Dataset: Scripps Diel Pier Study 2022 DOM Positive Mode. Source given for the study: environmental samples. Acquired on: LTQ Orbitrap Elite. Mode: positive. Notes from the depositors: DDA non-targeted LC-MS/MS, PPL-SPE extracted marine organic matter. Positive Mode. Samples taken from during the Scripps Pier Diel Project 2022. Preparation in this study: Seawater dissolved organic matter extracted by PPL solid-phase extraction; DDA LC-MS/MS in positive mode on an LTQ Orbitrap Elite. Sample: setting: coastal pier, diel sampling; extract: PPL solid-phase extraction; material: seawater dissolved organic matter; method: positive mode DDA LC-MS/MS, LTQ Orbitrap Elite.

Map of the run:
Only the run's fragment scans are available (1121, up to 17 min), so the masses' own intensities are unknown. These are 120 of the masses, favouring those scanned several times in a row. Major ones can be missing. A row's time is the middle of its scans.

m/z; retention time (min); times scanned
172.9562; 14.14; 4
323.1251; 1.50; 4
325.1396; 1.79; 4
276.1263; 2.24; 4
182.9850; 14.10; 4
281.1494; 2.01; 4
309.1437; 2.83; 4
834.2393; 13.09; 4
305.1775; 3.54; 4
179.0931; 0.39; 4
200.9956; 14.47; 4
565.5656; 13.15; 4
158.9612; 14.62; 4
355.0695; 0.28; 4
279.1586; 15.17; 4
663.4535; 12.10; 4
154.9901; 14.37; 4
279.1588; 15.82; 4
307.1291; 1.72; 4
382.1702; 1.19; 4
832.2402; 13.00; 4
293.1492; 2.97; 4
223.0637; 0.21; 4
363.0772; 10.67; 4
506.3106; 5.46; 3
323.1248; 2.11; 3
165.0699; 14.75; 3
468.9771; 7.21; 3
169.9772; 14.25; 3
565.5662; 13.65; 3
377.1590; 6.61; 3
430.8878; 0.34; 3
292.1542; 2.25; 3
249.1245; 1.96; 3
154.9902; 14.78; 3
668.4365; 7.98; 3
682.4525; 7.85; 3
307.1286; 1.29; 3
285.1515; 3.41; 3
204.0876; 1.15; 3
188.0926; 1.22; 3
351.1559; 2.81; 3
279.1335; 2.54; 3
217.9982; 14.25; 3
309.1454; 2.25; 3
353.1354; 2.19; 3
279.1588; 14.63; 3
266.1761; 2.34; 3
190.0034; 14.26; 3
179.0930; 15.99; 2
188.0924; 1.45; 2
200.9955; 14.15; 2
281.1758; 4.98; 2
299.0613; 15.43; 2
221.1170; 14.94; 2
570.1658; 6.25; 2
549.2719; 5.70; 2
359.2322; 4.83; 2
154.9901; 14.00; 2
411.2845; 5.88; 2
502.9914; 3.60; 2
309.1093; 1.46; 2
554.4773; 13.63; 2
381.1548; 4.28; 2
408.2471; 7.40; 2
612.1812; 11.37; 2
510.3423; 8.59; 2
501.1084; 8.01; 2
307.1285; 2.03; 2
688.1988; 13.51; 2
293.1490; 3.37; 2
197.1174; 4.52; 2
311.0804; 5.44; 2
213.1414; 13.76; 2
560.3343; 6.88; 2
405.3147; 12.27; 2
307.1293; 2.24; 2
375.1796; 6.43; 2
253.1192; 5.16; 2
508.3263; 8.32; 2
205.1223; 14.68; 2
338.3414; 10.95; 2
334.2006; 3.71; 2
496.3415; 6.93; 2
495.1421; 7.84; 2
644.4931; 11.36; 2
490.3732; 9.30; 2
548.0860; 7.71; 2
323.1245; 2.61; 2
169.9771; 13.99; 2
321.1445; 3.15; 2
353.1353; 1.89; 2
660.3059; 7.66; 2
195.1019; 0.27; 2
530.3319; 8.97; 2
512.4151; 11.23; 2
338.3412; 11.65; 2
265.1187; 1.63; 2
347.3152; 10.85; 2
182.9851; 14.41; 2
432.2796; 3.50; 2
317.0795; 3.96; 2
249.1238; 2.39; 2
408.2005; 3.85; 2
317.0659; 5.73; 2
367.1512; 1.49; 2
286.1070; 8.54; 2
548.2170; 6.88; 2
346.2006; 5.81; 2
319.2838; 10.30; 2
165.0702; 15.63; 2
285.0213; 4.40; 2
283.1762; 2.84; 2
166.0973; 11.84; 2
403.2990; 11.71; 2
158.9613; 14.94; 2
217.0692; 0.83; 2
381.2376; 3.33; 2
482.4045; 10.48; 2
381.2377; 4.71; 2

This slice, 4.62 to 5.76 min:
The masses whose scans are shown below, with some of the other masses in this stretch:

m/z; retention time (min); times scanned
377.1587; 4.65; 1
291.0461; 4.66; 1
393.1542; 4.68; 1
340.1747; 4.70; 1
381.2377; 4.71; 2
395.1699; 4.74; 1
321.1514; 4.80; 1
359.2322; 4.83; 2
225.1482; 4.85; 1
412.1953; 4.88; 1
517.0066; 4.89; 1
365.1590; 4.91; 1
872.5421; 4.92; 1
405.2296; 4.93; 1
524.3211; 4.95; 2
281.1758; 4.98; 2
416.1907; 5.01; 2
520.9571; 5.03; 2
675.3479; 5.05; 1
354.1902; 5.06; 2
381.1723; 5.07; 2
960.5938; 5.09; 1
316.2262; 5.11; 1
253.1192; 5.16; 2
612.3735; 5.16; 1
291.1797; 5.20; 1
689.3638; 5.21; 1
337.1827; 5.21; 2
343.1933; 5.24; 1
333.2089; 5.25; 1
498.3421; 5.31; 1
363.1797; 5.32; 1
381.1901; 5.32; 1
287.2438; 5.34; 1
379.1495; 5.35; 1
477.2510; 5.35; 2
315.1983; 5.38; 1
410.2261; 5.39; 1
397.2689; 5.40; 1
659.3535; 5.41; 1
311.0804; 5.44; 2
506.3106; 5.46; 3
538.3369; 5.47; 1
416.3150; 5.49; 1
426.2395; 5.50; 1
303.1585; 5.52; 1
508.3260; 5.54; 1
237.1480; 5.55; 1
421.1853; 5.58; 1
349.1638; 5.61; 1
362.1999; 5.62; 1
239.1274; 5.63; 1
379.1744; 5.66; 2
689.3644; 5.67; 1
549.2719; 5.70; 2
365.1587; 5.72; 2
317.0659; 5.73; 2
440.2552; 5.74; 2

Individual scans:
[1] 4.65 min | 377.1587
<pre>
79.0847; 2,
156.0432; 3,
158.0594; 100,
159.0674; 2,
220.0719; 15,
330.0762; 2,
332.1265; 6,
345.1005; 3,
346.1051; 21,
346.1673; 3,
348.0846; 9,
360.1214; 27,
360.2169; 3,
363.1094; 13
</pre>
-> Best ion formula, uncertain: C20H25O7+. This scan alone may not settle the call.

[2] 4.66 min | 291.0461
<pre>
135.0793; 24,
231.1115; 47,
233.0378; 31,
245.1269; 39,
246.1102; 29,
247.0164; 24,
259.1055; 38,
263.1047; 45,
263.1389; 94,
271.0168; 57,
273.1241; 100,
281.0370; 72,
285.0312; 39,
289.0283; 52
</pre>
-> Likely metal adduct ion. Confidence 0.51.

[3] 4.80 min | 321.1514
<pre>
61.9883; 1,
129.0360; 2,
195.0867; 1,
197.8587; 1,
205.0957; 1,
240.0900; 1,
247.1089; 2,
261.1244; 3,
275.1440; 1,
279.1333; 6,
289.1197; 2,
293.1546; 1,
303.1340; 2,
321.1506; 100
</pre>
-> Precursor loses CO to 293.1546, CH2O2 to 275.1440. No confident formula. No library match.

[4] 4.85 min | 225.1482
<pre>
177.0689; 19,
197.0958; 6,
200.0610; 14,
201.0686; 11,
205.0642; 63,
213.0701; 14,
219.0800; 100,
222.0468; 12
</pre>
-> Best ion formula, uncertain: C13H21O3+. The call may need more than this one scan.

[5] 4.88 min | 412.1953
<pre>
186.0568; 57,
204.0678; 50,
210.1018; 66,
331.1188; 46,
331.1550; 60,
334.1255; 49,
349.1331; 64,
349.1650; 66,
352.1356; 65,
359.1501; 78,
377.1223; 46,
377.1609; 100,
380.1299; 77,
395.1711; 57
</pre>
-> No confident formula. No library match.

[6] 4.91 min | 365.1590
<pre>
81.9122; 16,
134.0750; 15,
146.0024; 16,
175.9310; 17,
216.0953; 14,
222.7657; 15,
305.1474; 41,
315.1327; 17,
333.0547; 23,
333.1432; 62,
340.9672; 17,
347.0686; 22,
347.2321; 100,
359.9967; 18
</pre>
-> Likely metal adduct ion. This scan alone may not settle the call. Confidence 0.58.

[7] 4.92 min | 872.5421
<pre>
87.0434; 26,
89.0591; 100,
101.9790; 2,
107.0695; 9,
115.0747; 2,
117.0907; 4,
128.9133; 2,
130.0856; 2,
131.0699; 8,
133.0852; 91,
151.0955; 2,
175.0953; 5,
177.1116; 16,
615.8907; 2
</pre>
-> [M+NH4]+ of C38H78O20, probably OCCOCCOCCOCCOCCOCCOCCOCCOCCOCCOCCOCCOCCOCCOCCOCCOCCOCCOCCO. Confidence 0.73.
Assigned peaks:
177.1116: C8H17O4+
175.0953: C8H15O4+
133.0852: C6H13O3+
131.0699: C6H11O3+
117.0907: C6H13O2+
107.0695: C4H11O3+
89.0591: C4H9O2+
87.0434: C4H7O2+
Candidates for C38H78O20 [M+NH4]+, with the chance of each:
OCCOCCOCCOCCOCCOCCOCCOCCOCCOCCOCCOCCOCCOCCOCCOCCOCCOCCOCCO: 0.73
something else: 0.27

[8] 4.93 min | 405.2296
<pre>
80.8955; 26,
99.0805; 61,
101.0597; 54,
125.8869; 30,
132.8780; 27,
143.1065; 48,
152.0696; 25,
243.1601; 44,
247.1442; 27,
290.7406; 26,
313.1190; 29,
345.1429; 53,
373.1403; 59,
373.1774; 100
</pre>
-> Fragments with one fitting formula: 152.0696 C8H10NO2+, 143.1065 C8H15O2+, 101.0597 C5H9O2+, 99.0805 C6H11O+. No confident formula. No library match.

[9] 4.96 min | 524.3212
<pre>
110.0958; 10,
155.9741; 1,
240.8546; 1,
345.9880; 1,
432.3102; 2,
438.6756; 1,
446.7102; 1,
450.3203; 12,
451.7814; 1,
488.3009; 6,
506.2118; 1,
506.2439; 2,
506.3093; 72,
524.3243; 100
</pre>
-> Precursor loses H2O to 506.3093, C2H2O3 to 450.3203. Ranked ion formulas (unconfirmed): C28H46NO8+ 0.90. If right, neutral C28H45NO8, [M+H]+. If C28H46NO8+: assigned ions: 506.3093 C28H44NO7+, 450.3203 C26H44NO5+, 110.0958 C7H12N+. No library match.

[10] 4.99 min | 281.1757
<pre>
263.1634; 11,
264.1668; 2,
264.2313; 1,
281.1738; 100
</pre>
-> Best ion formula, uncertain: C16H25O4+. This scan alone may not settle the call. Confidence 0.88.
Assigned peaks:
281.1738: C16H25O4+ precursor
263.1634: C16H23O3+ (loss of H2O)

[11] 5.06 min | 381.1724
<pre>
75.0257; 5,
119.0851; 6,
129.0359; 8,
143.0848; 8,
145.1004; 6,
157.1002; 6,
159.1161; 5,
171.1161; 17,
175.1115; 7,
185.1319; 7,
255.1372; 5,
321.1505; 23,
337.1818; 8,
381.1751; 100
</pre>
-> Precursor loses CO2 to 337.1818, C2H4O2 to 321.1505. Ranked ion formulas (unconfirmed): C20H29O5S+ 0.51. If C20H29O5S+: fragments: 337.1818 C19H29O3S+, 321.1505 C18H25O3S+, 255.1372 C17H19O2+, 185.1319 C14H17+, 175.1115 C12H15O+, 171.1161 C13H15+, 159.1161 C12H15+, 157.1002 C12H13+, 145.1004 C11H13+, 143.0848 C11H11+, 129.0359 C6H9OS+, 119.0851 C9H11+, 75.0257 C3H7S+. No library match.

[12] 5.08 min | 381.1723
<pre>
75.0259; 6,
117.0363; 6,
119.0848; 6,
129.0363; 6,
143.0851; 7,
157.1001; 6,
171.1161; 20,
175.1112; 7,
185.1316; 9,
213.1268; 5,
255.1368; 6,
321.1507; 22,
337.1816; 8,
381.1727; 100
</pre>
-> Precursor loses CO2 to 337.1816, C2H4O2 to 321.1507. Ranked ion formulas (unconfirmed): C20H29O5S+ 0.76. If C20H29O5S+: fragment formulas: 337.1816 C19H29O3S+, 321.1507 C18H25O3S+, 255.1368 C17H19O2+, 213.1268 C15H17O+, 185.1316 C14H17+, 175.1112 C12H15O+, 171.1161 C13H15+, 157.1001 C12H13+, 143.0851 C11H11+, 129.0363 C6H9OS+, 119.0848 C9H11+, 117.0363 C5H9OS+, 75.0259 C3H7S+. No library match.

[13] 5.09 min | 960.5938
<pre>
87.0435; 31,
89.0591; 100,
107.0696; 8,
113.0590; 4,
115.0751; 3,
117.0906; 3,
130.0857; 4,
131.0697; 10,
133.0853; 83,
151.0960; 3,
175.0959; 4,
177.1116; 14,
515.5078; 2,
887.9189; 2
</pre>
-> [M+NH4]+ of C42H86O22, probably OCCOCCOCCOCCOCCOCCOCCOCCOCCOCCOCCOCCOCCOCCOCCOCCOCCOCCOCCOCCOCCO. Confidence 0.76. Likely class: Organooxygen compounds.
Assigned peaks:
177.1116: C8H17O4+
133.0853: C6H13O3+
131.0697: C6H11O3+
107.0696: C4H11O3+
89.0591: C4H9O2+
87.0435: C4H7O2+
Candidates for C42H86O22 [M+NH4]+, with the chance of each:
OCCOCCOCCOCCOCCOCCOCCOCCOCCOCCOCCOCCOCCOCCOCCOCCOCCOCCOCCOCCOCCO: 0.76
something else: 0.24

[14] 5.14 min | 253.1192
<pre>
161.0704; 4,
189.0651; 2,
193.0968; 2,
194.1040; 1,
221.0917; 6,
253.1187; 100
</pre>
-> Precursor loses CH4O to 221.0917, C2H4O2 to 193.0968. No confident formula. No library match.

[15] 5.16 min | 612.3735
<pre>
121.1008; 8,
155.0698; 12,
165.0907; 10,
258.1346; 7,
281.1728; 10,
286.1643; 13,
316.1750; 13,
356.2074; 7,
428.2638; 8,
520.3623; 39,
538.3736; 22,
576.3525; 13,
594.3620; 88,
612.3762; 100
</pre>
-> Precursor loses H2O to 594.3620. Fragments with one fitting formula: 165.0907 C10H13O2+, 155.0698 C8H11O3+, 121.1008 C9H13+. No confident formula. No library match.

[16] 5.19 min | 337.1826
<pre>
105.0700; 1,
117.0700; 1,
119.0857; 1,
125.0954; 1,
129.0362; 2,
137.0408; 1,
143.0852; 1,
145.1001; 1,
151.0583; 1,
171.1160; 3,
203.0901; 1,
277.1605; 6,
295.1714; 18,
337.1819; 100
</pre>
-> Best ion formula, uncertain: C19H29O3S+. Confidence 0.82.
Assigned peaks:
337.1819: C19H29O3S+ precursor
295.1714: C17H27O2S+ (loss of C2H2O)
277.1605: C17H25OS+ (loss of C2H4O2)
171.1160: C13H15+
145.1001: C11H13+
143.0852: C11H11+
137.0408: C8H9S+
129.0362: C6H9OS+
125.0954: C8H13O+
117.0700: C9H9+
105.0700: C8H9+

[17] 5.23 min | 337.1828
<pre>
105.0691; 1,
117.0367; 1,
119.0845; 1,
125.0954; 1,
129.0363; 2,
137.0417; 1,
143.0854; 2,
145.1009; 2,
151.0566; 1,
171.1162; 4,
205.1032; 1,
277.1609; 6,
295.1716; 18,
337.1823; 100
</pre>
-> Best ion formula, uncertain: C19H29O3S+. Confidence 0.82.
Assigned peaks:
337.1823: C19H29O3S+ precursor
295.1716: C17H27O2S+ (loss of C2H2O)
277.1609: C17H25OS+ (loss of C2H4O2)
205.1032: C13H17S+
171.1162: C13H15+
151.0566: C9H11S+
145.1009: C11H13+
143.0854: C11H11+
137.0417: C8H9S+
129.0363: C6H9OS+
125.0954: C8H13O+
119.0845: C9H11+
117.0367: C5H9OS+
105.0691: C8H9+

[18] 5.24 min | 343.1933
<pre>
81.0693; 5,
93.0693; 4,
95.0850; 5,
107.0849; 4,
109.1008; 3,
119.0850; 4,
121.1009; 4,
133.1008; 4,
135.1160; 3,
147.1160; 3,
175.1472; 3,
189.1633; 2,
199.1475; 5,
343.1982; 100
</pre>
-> Ranked ion formulas (unconfirmed): C18H31O4S+ 0.64; C21H28ClN2+ 0.32. If C18H31O4S+: assigned ions: 199.1475 C15H19+, 189.1633 C14H21+, 175.1472 C13H19+, 147.1160 C11H15+, 135.1160 C10H15+, 133.1008 C10H13+, 121.1009 C9H13+, 119.0850 C9H11+, 109.1008 C8H13+, 107.0849 C8H11+, 95.0850 C7H11+, 93.0693 C7H9+, 81.0693 C6H9+. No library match.

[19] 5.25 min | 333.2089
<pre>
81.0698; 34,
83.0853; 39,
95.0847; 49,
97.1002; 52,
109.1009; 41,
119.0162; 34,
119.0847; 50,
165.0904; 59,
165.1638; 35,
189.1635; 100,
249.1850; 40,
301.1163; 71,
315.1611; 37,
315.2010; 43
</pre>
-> Fragments with one fitting formula: 119.0847 C9H11+, 109.1009 C8H13+, 97.1002 C7H13+, 95.0847 C7H11+, 83.0853 C6H11+, 81.0698 C6H9+. No confident formula. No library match.

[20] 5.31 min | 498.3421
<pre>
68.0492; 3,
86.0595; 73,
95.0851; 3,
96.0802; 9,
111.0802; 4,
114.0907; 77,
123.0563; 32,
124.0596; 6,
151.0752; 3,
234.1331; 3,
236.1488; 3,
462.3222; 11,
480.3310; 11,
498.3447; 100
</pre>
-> Precursor loses H2O to 480.3310. Fragments with one fitting formula: 114.0907 C6H12NO+, 111.0802 C7H11O+, 96.0802 C6H10N+, 86.0595 C4H8NO+. No confident formula. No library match.

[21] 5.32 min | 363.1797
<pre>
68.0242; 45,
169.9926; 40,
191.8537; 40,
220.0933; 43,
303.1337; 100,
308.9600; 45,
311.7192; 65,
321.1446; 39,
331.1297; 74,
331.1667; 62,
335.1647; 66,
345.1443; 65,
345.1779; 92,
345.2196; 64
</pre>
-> Ion formula C20H27O6+; adduct and structure open. This scan alone may not settle the call.

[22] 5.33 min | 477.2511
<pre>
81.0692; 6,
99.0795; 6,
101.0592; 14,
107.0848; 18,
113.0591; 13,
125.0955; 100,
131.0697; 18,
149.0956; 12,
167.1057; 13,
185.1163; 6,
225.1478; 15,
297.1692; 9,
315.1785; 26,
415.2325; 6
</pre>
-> Ranked ion formulas (unconfirmed): C23H41O8S+ 0.57. If right, neutral C23H40O8S, [M+H]+. If C23H41O8S+: assigned product ions: 315.1785 C16H27O6+, 297.1692 C16H25O5+, 225.1478 C13H21O3+, 185.1163 C10H17O3+, 167.1057 C10H15O2+, 149.0956 C10H13O+, 131.0697 C6H11O3+, 125.0955 C8H13O+, 113.0591 C6H9O2+, 107.0848 C8H11+, 101.0592 C5H9O2+, 99.0795 C6H11O+, 81.0692 C6H9+. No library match.

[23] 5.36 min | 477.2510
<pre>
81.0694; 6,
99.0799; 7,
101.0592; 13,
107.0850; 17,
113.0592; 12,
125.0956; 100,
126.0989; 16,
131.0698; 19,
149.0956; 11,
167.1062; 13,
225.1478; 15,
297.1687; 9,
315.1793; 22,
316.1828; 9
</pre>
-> Fragments with one fitting formula: 167.1062 C10H15O2+, 149.0956 C10H13O+, 131.0698 C6H11O3+, 125.0956 C8H13O+, 113.0592 C6H9O2+, 107.0850 C8H11+, 101.0592 C5H9O2+, 99.0799 C6H11O+, 81.0694 C6H9+. Ranked ion formulas (unconfirmed): C23H41O8S+ 0.17. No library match.

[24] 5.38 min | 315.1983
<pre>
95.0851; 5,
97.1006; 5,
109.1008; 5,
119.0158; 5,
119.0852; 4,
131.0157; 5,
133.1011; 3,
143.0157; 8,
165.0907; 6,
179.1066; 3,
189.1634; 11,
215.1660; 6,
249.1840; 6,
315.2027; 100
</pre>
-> Fragments with one fitting formula: 109.1008 C8H13+, 97.1006 C7H13+, 95.0851 C7H11+. No confident formula. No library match.

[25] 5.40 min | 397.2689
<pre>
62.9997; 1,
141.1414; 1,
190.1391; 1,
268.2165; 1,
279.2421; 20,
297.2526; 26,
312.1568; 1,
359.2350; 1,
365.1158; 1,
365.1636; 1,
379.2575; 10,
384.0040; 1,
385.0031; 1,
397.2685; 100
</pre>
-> Best ion formula, uncertain: C21H37N2O5+. Confidence 0.57.
Assigned peaks:
397.2685: C21H37N2O5+ precursor
379.2575: C21H35N2O4+ (loss of H2O)
297.2526: C17H33N2O2+
279.2421: C17H31N2O+

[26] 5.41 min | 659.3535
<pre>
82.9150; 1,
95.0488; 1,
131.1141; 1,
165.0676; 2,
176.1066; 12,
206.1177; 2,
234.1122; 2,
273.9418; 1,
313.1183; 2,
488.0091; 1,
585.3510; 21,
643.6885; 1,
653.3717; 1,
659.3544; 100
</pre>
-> Precursor loses C2H2O3 to 585.3510. Fragments with one fitting formula: 95.0488 C6H7O+. No confident formula. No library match.

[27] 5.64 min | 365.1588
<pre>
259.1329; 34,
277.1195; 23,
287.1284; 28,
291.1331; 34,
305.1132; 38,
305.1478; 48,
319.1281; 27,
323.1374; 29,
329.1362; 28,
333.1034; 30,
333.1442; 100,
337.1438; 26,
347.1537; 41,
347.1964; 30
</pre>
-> Precursor loses 2 H2O to 329.1362. No confident formula. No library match.

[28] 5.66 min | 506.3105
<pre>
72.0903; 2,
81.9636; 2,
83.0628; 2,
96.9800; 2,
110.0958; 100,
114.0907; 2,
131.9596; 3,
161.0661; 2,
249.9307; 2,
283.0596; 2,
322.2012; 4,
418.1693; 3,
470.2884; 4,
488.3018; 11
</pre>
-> Best ion formula, uncertain: C28H44NO7+. This scan alone may not settle the call. Confidence 0.81.
Assigned peaks:
110.0958: C7H12N+

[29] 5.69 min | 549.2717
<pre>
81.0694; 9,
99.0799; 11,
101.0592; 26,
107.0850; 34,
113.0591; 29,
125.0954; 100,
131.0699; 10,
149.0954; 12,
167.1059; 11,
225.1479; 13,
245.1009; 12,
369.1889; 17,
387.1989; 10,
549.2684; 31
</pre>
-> Fragments with one fitting formula: 149.0954 C10H13O+, 131.0699 C6H11O3+, 125.0954 C8H13O+, 113.0591 C6H9O2+, 107.0850 C8H11+, 101.0592 C5H9O2+, 99.0799 C6H11O+, 81.0694 C6H9+. Ranked ion formulas (unconfirmed): C26H45O10S+ 0.14. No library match.

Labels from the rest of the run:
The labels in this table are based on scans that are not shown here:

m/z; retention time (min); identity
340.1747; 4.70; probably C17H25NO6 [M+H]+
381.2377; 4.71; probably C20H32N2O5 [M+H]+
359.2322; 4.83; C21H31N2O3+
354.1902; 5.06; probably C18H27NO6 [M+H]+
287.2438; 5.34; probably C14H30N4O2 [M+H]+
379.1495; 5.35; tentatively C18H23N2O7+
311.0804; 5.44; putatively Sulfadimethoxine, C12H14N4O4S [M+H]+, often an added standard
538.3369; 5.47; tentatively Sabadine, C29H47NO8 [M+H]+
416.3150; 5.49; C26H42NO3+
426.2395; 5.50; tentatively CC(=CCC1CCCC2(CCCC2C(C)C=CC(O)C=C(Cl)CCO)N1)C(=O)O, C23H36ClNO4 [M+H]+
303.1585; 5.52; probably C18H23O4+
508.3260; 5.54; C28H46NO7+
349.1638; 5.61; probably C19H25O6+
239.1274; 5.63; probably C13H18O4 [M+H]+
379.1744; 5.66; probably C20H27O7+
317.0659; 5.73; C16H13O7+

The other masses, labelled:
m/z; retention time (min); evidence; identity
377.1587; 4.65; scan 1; tentatively C20H25O7+
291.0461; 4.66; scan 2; probably a metal adduct ion
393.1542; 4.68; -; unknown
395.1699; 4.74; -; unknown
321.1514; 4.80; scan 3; unknown
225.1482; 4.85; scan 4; tentatively C13H21O3+
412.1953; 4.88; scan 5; unknown
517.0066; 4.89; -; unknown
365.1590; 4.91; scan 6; probably a metal adduct ion
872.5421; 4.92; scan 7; likely OCCOCCOCCOCCOCCOCCOCCOCCOCCOCCOCCOCCOCCOCCOCCOCCOCCOCCOCCO, C38H78O20 [M+NH4]+, usually a lab contaminant
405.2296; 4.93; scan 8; unknown
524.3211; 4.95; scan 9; unknown
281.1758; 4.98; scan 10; tentatively C16H25O4+
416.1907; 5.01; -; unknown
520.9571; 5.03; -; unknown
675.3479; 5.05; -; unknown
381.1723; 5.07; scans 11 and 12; unknown
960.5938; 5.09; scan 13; likely OCCOCCOCCOCCOCCOCCOCCOCCOCCOCCOCCOCCOCCOCCOCCOCCOCCOCCOCCOCCOCCO, C42H86O22 [M+NH4]+, usually a lab contaminant
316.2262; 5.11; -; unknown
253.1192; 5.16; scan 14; unknown
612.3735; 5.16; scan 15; unknown
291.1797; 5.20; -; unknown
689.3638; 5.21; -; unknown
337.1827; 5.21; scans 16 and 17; tentatively C19H29O3S+
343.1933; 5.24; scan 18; unknown
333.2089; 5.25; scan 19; unknown
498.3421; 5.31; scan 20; unknown
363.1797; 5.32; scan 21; probably C20H27O6+
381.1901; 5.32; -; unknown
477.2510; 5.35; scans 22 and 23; unknown
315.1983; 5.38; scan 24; unknown
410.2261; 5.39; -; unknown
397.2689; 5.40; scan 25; tentatively C21H37N2O5+
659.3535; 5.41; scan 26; unknown
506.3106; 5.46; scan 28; tentatively C28H44NO7+
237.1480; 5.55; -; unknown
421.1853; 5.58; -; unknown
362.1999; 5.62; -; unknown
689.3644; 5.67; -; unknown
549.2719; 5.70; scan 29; unknown
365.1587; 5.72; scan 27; unknown
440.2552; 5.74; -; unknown